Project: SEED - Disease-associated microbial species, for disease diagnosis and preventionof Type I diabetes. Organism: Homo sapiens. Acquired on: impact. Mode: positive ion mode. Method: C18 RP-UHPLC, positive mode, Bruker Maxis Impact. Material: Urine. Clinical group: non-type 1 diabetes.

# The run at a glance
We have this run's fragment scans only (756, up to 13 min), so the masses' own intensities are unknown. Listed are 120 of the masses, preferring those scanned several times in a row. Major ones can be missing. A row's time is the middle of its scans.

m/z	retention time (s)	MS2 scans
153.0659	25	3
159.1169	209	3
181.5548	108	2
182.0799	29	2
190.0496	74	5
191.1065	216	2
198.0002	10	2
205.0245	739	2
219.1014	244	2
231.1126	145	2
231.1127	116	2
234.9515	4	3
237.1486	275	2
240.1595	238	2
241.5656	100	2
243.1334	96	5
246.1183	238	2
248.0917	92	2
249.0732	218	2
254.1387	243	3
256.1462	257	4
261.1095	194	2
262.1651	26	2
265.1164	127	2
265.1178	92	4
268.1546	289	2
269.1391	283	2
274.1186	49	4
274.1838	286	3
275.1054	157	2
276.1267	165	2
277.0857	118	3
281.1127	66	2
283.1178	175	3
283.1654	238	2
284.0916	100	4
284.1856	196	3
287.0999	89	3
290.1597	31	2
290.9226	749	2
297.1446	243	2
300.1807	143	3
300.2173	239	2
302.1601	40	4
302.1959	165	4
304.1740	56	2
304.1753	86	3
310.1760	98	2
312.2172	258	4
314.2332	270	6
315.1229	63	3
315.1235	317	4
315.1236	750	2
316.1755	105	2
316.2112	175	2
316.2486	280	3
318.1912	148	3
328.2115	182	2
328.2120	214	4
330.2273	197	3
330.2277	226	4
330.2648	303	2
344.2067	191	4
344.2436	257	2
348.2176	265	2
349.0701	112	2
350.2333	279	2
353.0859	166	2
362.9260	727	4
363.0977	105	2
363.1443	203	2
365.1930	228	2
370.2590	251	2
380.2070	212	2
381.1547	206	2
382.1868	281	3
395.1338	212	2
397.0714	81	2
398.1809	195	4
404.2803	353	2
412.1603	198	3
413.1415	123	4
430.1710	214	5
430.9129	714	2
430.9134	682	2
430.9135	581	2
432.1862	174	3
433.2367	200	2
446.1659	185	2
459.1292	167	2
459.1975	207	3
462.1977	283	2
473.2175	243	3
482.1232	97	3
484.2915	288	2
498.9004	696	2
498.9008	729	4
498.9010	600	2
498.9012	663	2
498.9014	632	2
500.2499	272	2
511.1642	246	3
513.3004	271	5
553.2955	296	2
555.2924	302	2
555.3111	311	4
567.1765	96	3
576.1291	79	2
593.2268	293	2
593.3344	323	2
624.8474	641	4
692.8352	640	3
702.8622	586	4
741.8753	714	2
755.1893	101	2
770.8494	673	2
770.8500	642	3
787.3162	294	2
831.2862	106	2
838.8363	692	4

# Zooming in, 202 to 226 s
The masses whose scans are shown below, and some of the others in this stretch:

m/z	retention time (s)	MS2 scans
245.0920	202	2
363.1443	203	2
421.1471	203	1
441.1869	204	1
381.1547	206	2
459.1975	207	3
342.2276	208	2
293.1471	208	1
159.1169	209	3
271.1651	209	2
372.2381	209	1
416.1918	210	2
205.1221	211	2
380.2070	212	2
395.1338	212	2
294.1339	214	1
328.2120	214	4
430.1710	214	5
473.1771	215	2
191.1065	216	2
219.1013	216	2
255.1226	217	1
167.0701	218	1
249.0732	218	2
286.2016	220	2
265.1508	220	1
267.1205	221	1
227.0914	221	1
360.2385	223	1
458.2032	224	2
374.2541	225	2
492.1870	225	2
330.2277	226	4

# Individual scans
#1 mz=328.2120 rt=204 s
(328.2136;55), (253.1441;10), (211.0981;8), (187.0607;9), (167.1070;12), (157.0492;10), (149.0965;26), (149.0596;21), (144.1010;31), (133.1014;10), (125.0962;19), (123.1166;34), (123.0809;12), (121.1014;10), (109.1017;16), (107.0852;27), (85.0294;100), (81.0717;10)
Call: [M+H]+ of CAR 10:2;O, C17H29NO5 (rule-based lipid annotation). Only the carbons, unsaturation and extra oxygens of the chain are known.
Annotated peaks:
m/z 85.0294 C4H5O2+
m/z 107.0852 C8H11+
m/z 109.1017 C8H13+
m/z 121.1014 C9H13+
m/z 123.0809 C8H11O+
m/z 123.1166 C9H15+
m/z 125.0962 C8H13O+
m/z 133.1014 C10H13+
m/z 149.0596 C9H9O2+
m/z 149.0965 C10H13O+
m/z 157.0492 C7H9O4+
m/z 167.1070 C10H15O2+
m/z 187.0607 C8H11O5+
m/z 253.1441 C14H21O4+
m/z 328.2136 C17H30NO5+ precursor

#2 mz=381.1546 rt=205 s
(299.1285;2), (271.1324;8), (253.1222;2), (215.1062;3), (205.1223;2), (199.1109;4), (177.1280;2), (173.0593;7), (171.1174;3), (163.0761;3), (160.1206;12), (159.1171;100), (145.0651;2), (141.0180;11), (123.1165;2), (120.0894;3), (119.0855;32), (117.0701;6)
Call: C19H25O8+; most likely C19H24O8 as [M+H]+. No structure assigned.
Annotated peaks:
m/z 117.0701 C9H9+
m/z 119.0855 C9H11+
m/z 141.0180 C6H5O4+
m/z 159.1171 C12H15+
m/z 173.0593 C11H9O2+
m/z 271.1324 C17H19O3+

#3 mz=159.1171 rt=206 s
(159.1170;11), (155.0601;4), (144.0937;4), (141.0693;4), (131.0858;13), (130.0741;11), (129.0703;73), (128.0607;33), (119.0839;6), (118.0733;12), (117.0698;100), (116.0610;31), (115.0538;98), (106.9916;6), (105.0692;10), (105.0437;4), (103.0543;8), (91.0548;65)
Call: The ion is C12H15+.
Annotated peaks:
m/z 91.0548 C7H7+
m/z 103.0543 C8H7+
m/z 105.0692 C8H9+
m/z 115.0538 C9H7+
m/z 117.0698 C9H9+
m/z 129.0703 C10H9+
m/z 131.0858 C10H11+
m/z 159.1170 C12H15+ precursor

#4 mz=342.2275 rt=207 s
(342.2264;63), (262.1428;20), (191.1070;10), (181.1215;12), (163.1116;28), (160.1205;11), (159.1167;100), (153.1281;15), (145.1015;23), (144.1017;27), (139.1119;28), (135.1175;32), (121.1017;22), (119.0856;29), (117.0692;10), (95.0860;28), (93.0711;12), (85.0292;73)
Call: Lipid: CAR 11:2;O (C18H31NO5, [M+H]+).
Annotated peaks:
m/z 85.0292 C4H5O2+
m/z 95.0860 C7H11+
m/z 117.0692 C9H9+
m/z 119.0856 C9H11+
m/z 121.1017 C9H13+
m/z 135.1175 C10H15+
m/z 139.1119 C9H15O+
m/z 144.1017 C7H14NO2+
m/z 145.1015 C11H13+
m/z 153.1281 C10H17O+
m/z 159.1167 C12H15+
m/z 163.1116 C11H15O+
m/z 181.1215 C11H17O2+
m/z 262.1428 C15H20NO3+
m/z 342.2264 C18H32NO5+ precursor

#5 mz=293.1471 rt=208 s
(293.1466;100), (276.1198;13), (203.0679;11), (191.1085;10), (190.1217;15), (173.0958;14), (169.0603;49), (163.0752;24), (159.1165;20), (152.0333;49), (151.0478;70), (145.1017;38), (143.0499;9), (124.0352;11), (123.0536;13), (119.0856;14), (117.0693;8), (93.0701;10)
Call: C13H22N2NaO4+; most likely C13H22N2O4 as [M+Na]+. No structure assigned. Likely class: Carboxylic acids and derivatives.
Annotated peaks:
m/z 93.0701 C7H9+
m/z 117.0693 C9H9+
m/z 119.0856 C9H11+
m/z 123.0536 C4H8N2NaO+
m/z 143.0499 C10H7O+
m/z 145.1017 C11H13+
m/z 151.0478 C5H8N2NaO2+
m/z 159.1165 C12H15+
m/z 163.0752 C10H11O2+
m/z 169.0603 C7H9N2O3+
m/z 173.0958 C12H13O+
m/z 190.1217 C12H16NO+
m/z 203.0679 C10H12NaO3+
m/z 276.1198 C13H19NNaO4+
m/z 293.1466 C13H22N2NaO4+ precursor

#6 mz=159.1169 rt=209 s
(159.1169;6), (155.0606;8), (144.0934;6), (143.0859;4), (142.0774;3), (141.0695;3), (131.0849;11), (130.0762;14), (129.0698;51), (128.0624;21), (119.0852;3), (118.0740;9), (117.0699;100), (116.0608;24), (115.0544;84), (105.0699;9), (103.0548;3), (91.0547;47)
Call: The ion is C12H15+. May be an in-source fragment.
Annotated peaks:
m/z 91.0547 C7H7+
m/z 105.0699 C8H9+
m/z 115.0544 C9H7+
m/z 117.0699 C9H9+
m/z 129.0698 C10H9+
m/z 131.0849 C10H11+
m/z 159.1169 C12H15+ precursor

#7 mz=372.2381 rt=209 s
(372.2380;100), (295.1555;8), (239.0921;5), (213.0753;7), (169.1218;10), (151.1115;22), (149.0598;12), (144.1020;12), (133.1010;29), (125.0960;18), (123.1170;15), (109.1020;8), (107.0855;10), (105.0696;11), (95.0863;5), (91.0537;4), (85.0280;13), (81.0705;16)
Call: acylcarnitine; CAR 12:2;O2; C19H33NO6; [M+H]+.
Annotated peaks:
m/z 81.0705 C6H9+
m/z 85.0280 C4H5O2+
m/z 91.0537 C7H7+
m/z 95.0863 C7H11+
m/z 105.0696 C8H9+
m/z 107.0855 C8H11+
m/z 109.1020 C8H13+
m/z 123.1170 C9H15+
m/z 125.0960 C8H13O+
m/z 133.1010 C10H13+
m/z 144.1020 C7H14NO2+
m/z 149.0598 C9H9O2+
m/z 151.1115 C10H15O+
m/z 169.1218 C10H17O2+
m/z 213.0753 C10H13O5+
m/z 295.1555 C16H23O5+
m/z 372.2380 C19H34NO6+ precursor

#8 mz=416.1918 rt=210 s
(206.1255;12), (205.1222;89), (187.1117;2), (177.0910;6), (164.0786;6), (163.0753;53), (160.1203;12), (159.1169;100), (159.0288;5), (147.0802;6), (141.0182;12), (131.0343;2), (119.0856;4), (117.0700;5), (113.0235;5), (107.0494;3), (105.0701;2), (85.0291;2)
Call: C19H30NO9+; most likely C19H26O9 as [M+NH4]+. No structure assigned.
Annotated peaks:
m/z 113.0235 C5H5O3+
m/z 117.0700 C9H9+
m/z 119.0856 C9H11+
m/z 141.0182 C6H5O4+
m/z 147.0802 C10H11O+
m/z 159.0288 C6H7O5+
m/z 159.1169 C12H15+
m/z 163.0753 C10H11O2+
m/z 177.0910 C11H13O2+
m/z 205.1222 C13H17O2+

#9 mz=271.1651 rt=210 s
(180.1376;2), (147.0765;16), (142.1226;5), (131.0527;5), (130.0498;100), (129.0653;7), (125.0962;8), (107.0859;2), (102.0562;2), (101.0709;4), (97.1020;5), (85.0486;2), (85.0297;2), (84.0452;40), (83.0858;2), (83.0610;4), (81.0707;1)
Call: Comes out with scan 5, and together they fit one molecule, C13H22N2O4, as [M+Na]+ there and [M+H]+ here. So this ion is probably C13H23N2O4+.
Annotated peaks:
m/z 83.0610 C4H7N2+
m/z 84.0452 C4H6NO+
m/z 97.1020 C7H13+
m/z 101.0709 C4H9N2O+
m/z 125.0962 C8H13O+
m/z 129.0653 C5H9N2O2+
m/z 130.0498 C5H8NO3+
m/z 142.1226 C8H16NO+
m/z 147.0765 C5H11N2O3+

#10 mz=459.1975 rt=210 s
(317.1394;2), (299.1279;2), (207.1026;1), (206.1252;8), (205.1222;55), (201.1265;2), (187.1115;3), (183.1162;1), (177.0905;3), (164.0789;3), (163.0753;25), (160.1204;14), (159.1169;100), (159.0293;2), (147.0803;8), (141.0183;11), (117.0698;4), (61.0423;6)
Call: Tentative composition C20H31N2O10+. A better scan would help confirm this.
Annotated peaks:
m/z 117.0698 C9H9+
m/z 141.0183 C6H5O4+
m/z 147.0803 C10H11O+
m/z 159.1169 C12H15+
m/z 163.0753 C10H11O2+
m/z 205.1222 C13H17O2+

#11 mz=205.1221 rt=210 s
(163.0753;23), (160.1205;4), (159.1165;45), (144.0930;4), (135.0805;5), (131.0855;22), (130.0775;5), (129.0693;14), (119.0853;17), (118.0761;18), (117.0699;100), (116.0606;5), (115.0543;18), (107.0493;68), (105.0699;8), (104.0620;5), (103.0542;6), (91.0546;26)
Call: The ion is C13H17O2+. Likely class: Phenylpropanoic acids. May be an in-source fragment.
Annotated peaks:
m/z 91.0546 C7H7+
m/z 103.0542 C8H7+
m/z 105.0699 C8H9+
m/z 107.0493 C7H7O+
m/z 115.0543 C9H7+
m/z 117.0699 C9H9+
m/z 119.0853 C9H11+
m/z 129.0693 C10H9+
m/z 131.0855 C10H11+
m/z 135.0805 C9H11O+
m/z 159.1165 C12H15+
m/z 163.0753 C10H11O2+

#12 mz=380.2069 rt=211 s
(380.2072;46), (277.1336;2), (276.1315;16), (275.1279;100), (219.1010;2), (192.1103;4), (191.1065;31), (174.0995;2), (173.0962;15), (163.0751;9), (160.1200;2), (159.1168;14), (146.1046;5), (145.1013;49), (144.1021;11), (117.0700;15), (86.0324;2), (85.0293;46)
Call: C20H30NO6+; most likely C20H29NO6 as [M+H]+. No structure assigned. Likely class: Fatty Acyls.
Possible structures for C20H29NO6 [M+H]+ (probability):
CC(Cc1ccc(C(C)C(=O)O)cc1)C(=O)OC(CC(=O)[O-])C[N+](C)(C)C (in silico): 0.12
CC(Cc1ccc(C(C)C(=O)OC(CC(=O)[O-])C[N+](C)(C)C)cc1)C(=O)O (in silico): 0.06
something else: 0.82
Annotated peaks:
m/z 85.0293 C4H5O2+
m/z 117.0700 C9H9+
m/z 144.1021 C7H14NO2+
m/z 145.1013 C11H13+
m/z 159.1168 C12H15+
m/z 163.0751 C10H11O2+
m/z 173.0962 C12H13O+
m/z 191.1065 C12H15O2+
m/z 275.1279 C16H19O4+
m/z 380.2072 C20H30NO6+ precursor

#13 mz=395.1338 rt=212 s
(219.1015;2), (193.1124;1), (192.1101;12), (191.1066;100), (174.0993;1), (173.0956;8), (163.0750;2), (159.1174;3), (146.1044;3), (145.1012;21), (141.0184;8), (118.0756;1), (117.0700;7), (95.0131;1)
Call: The ion is C19H23O9+.
Possible structures for C19H24O10 [M+H-H2O]+ (probability):
CC(Cc1ccc(C(C)C(=O)OC2OC(C(=O)O)C(O)C(O)C2O)cc1)C(=O)O: 0.30
something else: 0.70
Annotated peaks:
m/z 117.0700 C9H9+
m/z 141.0184 C6H5O4+
m/z 145.1012 C11H13+
m/z 173.0956 C12H13O+
m/z 191.1066 C12H15O2+

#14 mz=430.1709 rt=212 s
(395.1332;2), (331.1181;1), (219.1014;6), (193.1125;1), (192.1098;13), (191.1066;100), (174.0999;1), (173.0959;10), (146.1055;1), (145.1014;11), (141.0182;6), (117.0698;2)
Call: [M+NH4]+ of C19H24O10; a weak lead is CC(Cc1ccc(C(C)C(=O)OC2OC(C(=O)O)C(O)C(O)C2O)cc1)C(=O)O or something close to it.
Possible structures for C19H24O10 [M+NH4]+ (probability):
CC(Cc1ccc(C(C)C(=O)OC2OC(C(=O)O)C(O)C(O)C2O)cc1)C(=O)O: 0.17
something else: 0.83
Annotated peaks:
m/z 141.0182 C6H5O4+
m/z 145.1014 C11H13+
m/z 173.0959 C12H13O+
m/z 191.1066 C12H15O2+
m/z 219.1014 C13H15O3+

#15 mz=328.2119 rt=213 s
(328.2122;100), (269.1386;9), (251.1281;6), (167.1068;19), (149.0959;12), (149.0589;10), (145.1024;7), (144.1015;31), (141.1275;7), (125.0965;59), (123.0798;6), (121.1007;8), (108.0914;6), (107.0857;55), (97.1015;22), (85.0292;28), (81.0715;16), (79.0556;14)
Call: Level 3: CAR 10:2;O | C17H29NO5 | [M+H]+.
Annotated peaks:
m/z 85.0292 C4H5O2+
m/z 97.1015 C7H13+
m/z 107.0857 C8H11+
m/z 121.1007 C9H13+
m/z 123.0798 C8H11O+
m/z 125.0965 C8H13O+
m/z 141.1275 C9H17O+
m/z 144.1015 C7H14NO2+
m/z 149.0589 C9H9O2+
m/z 149.0959 C10H13O+
m/z 167.1068 C10H15O2+
m/z 251.1281 C14H19O4+
m/z 269.1386 C14H21O5+
m/z 328.2122 C17H30NO5+ precursor

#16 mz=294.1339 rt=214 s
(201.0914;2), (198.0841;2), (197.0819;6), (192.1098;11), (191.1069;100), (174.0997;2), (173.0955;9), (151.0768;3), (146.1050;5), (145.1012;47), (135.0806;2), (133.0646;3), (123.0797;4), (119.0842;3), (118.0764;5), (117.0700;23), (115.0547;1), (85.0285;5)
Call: The ion is C15H20NO5+. Likely class: Carboxylic acids and derivatives.
Annotated peaks:
m/z 85.0285 C4H5O2+
m/z 117.0700 C9H9+
m/z 145.1012 C11H13+
m/z 173.0955 C12H13O+
m/z 191.1069 C12H15O2+
m/z 197.0819 C10H13O4+

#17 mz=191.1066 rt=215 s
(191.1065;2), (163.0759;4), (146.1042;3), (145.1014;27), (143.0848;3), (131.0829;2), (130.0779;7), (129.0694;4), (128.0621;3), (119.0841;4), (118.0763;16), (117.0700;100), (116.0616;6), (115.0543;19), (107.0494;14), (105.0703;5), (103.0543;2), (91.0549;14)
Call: The ion is C12H15O2+. May be an in-source fragment.
Annotated peaks:
m/z 91.0549 C7H7+
m/z 105.0703 C8H9+
m/z 107.0494 C7H7O+
m/z 115.0543 C9H7+
m/z 117.0700 C9H9+
m/z 145.1014 C11H13+
m/z 163.0759 C10H11O2+
m/z 191.1065 C12H15O2+ precursor

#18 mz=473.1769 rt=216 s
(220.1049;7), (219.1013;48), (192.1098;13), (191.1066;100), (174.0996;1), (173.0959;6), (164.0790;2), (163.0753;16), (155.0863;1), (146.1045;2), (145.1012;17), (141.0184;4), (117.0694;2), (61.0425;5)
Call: Tentative composition C23H30NaO9+. Another ion of the same compound would help confirm this.
Annotated peaks:
m/z 141.0184 C6H5O4+
m/z 145.1012 C11H13+
m/z 163.0753 C10H11O2+
m/z 173.0959 C12H13O+
m/z 191.1066 C12H15O2+
m/z 219.1013 C13H15O3+

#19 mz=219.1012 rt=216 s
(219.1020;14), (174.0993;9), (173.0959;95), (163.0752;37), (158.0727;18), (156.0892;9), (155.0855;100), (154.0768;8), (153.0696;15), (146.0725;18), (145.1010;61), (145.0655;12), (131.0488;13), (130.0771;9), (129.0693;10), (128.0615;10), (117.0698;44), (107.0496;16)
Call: The ion is C13H15O3+.
Annotated peaks:
m/z 107.0496 C7H7O+
m/z 117.0698 C9H9+
m/z 128.0615 C10H8+•
m/z 129.0693 C10H9+
m/z 131.0488 C9H7O+
m/z 145.0655 C10H9O+
m/z 145.1010 C11H13+
m/z 146.0725 C10H10O+•
m/z 153.0696 C12H9+
m/z 155.0855 C12H11+
m/z 158.0727 C11H10O+•
m/z 163.0752 C10H11O2+
m/z 173.0959 C12H13O+
m/z 219.1020 C13H15O3+ precursor

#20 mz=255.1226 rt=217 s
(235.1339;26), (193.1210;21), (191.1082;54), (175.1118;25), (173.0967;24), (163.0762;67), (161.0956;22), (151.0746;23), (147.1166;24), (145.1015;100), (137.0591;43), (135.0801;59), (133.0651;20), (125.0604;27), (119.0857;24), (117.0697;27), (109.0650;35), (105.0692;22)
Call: C13H19O5+; most likely C13H18O5 as [M+H]+. No structure assigned.
Annotated peaks:
m/z 105.0692 C8H9+
m/z 109.0650 C7H9O+
m/z 117.0697 C9H9+
m/z 119.0857 C9H11+
m/z 125.0604 C7H9O2+
m/z 133.0651 C9H9O+
m/z 135.0801 C9H11O+
m/z 137.0591 C8H9O2+
m/z 145.1015 C11H13+
m/z 147.1166 C11H15+
m/z 151.0746 C9H11O2+
m/z 161.0956 C11H13O+
m/z 163.0762 C10H11O2+
m/z 173.0967 C12H13O+
m/z 175.1118 C12H15O+

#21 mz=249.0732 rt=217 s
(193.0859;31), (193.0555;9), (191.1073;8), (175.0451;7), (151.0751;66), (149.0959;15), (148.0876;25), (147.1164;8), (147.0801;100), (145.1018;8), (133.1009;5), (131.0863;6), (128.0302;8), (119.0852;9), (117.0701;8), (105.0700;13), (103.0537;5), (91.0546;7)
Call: C11H14NaO5+; most likely C11H14O5 as [M+Na]+. No structure assigned. Another ion of the same compound would help confirm this.
Annotated peaks:
m/z 91.0546 C7H7+
m/z 103.0537 C8H7+
m/z 105.0700 C8H9+
m/z 117.0701 C9H9+
m/z 119.0852 C9H11+
m/z 131.0863 C10H11+
m/z 147.0801 C10H11O+
m/z 148.0876 C10H12O+•
m/z 151.0751 C9H11O2+

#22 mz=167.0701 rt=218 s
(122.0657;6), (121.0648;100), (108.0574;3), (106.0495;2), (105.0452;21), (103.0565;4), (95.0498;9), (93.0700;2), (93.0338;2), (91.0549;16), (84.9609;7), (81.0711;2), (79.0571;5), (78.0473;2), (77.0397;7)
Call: C9H11O3+; most likely C9H10O3 as [M+H]+. No structure assigned.
Possible structures for C9H10O3 [M+H]+ (probability):
3-Methoxyphenylacetic acid, COc1cccc(CC(=O)O)c1: 0.06
2-(4-hydroxyphenyl)propionic acid, CC(C(=O)O)c1ccc(O)cc1: 0.06
something else: 0.88
Annotated peaks:
m/z 91.0549 C7H7+
m/z 95.0498 C6H7O+
m/z 121.0648 C8H9O+

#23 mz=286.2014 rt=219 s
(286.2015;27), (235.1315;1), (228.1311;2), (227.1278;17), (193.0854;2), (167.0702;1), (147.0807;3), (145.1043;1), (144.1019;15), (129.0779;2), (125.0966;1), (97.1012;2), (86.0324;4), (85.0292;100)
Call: The ion is C15H28NO4+. Likely class: Fatty Acyls.
Annotated peaks:
m/z 85.0292 C4H5O2+
m/z 144.1019 C7H14NO2+
m/z 227.1278 C12H19O4+
m/z 286.2015 C15H28NO4+ precursor

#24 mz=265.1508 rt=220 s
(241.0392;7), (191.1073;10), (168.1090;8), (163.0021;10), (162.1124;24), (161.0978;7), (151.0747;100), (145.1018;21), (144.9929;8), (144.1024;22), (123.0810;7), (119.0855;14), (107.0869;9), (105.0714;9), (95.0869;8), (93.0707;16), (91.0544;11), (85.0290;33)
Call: Small ions: 144.1024 C7H14NO2+.

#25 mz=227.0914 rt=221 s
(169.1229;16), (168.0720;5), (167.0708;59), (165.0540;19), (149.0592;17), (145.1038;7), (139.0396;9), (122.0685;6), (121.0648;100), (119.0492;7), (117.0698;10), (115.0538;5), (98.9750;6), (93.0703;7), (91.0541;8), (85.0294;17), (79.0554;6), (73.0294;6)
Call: Appears at about the same time as scan 21, and together they fit one molecule, C11H14O5, as [M+Na]+ there and [M+H]+ here. So this ion is probably C11H15O5+.
Possible structures for C11H14O5 [M+H]+ (probability):
3-(3-methylfuran-2,5-diyl)-dipropionic acid, Cc1cc(CCC(=O)O)oc1CCC(=O)O: 0.38
3,4-dimethyl-5-carboxymethyl-2-furanpropanoic acid, Cc1c(CCC(=O)O)oc(CC(=O)O)c1C: 0.11
something else: 0.51
Annotated peaks:
m/z 73.0294 C3H5O2+
m/z 85.0294 C4H5O2+
m/z 91.0541 C7H7+
m/z 93.0703 C7H9+
m/z 115.0538 C9H7+
m/z 117.0698 C9H9+
m/z 119.0492 C8H7O+
m/z 121.0648 C8H9O+
m/z 139.0396 C7H7O3+
m/z 149.0592 C9H9O2+
m/z 165.0540 C9H9O3+
m/z 167.0708 C9H11O3+

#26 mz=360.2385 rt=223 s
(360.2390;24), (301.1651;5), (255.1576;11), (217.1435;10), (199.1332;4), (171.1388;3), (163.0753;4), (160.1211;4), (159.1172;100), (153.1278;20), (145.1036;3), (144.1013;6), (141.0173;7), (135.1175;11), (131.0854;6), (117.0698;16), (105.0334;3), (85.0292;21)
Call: Tentative composition C18H34NO6+. A better scan would help confirm this.
Annotated peaks:
m/z 85.0292 C4H5O2+
m/z 117.0698 C9H9+
m/z 131.0854 C10H11+
m/z 135.1175 C10H15+
m/z 141.0173 C6H5O4+
m/z 144.1013 C7H14NO2+
m/z 153.1278 C10H17O+
m/z 159.1172 C12H15+
m/z 199.1332 C11H19O3+
m/z 217.1435 C11H21O4+
m/z 301.1651 C15H25O6+
m/z 360.2390 C18H34NO6+ precursor

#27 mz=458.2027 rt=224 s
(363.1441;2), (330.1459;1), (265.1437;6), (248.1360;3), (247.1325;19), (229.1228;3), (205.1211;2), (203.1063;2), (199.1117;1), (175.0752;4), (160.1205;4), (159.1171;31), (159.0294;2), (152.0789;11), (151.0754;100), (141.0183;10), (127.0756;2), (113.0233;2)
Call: C21H32NO10+; most likely C21H28O10 as [M+NH4]+. No structure assigned. Likely class: Organooxygen compounds.
Possible structures for C21H28O10 [M+NH4]+ (probability):
gamma-CEHC glucuronide, Cc1c(OC2OC(C(=O)O)C(O)C(O)C2O)cc2c(c1C)OC(C)(CCC(=O)O)CC2: 0.45
something else: 0.55
Annotated peaks:
m/z 141.0183 C6H5O4+
m/z 151.0754 C9H11O2+
m/z 159.1171 C12H15+
m/z 247.1325 C15H19O3+
m/z 265.1437 C15H21O4+

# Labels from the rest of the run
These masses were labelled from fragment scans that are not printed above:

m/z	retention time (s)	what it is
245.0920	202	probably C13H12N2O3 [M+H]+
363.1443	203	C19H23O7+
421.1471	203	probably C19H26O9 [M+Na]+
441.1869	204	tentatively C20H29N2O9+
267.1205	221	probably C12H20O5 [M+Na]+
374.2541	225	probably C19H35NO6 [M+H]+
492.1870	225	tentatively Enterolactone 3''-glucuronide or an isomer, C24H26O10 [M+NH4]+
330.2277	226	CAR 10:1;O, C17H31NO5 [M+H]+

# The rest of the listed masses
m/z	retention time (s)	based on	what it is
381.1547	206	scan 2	probably C19H24O8 [M+H]+
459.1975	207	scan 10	tentatively C20H31N2O10+
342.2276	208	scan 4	CAR 11:2;O, C18H31NO5 [M+H]+
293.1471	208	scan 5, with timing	probably [M+Na]+ of the molecule that gives 271.1651 (C13H22N2O4)
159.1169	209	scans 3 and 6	C12H15+
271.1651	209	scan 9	probably C13H22N2O4 [M+H]+
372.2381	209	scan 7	CAR 12:2;O2, C19H33NO6 [M+H]+
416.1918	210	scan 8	probably C19H26O9 [M+NH4]+
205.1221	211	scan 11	C13H17O2+
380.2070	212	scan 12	probably C20H29NO6 [M+H]+
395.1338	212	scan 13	C19H23O9+
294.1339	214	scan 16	C15H20NO5+
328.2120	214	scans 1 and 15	CAR 10:2;O, C17H29NO5 [M+H]+
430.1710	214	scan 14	tentatively CC(Cc1ccc(C(C)C(=O)OC2OC(C(=O)O)C(O)C(O)C2O)cc1)C(=O)O or an isomer, C19H24O10 [M+NH4]+
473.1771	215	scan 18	tentatively C23H30NaO9+
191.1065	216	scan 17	C12H15O2+
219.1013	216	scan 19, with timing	probably [M+H-2H2O]+ of the molecule that gives 255.1226 (C13H18O5)
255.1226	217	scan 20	probably C13H18O5 [M+H]+
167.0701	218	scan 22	probably C9H10O3 [M+H]+
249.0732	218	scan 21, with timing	probably [M+Na]+ of the molecule that gives 227.0914 (C11H14O5)
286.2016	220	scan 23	C15H28NO4+
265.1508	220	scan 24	unknown
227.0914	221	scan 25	probably C11H14O5 [M+H]+
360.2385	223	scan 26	tentatively C18H34NO6+
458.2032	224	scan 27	probably C21H28O10 [M+NH4]+

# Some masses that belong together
- At 209 s, 2 masses probably come from one molecule, C13H22N2O4: 271.1651 [M+H]+ and 293.1471 [M+Na]+.
- At 217 s, 2 masses probably come from one molecule, C13H18O5: 255.1226 [M+H]+ and 219.1013 [M+H-2H2O]+.
- At 221 s, 2 masses probably come from one molecule, C11H14O5: 227.0914 [M+H]+ and 249.0732 [M+Na]+.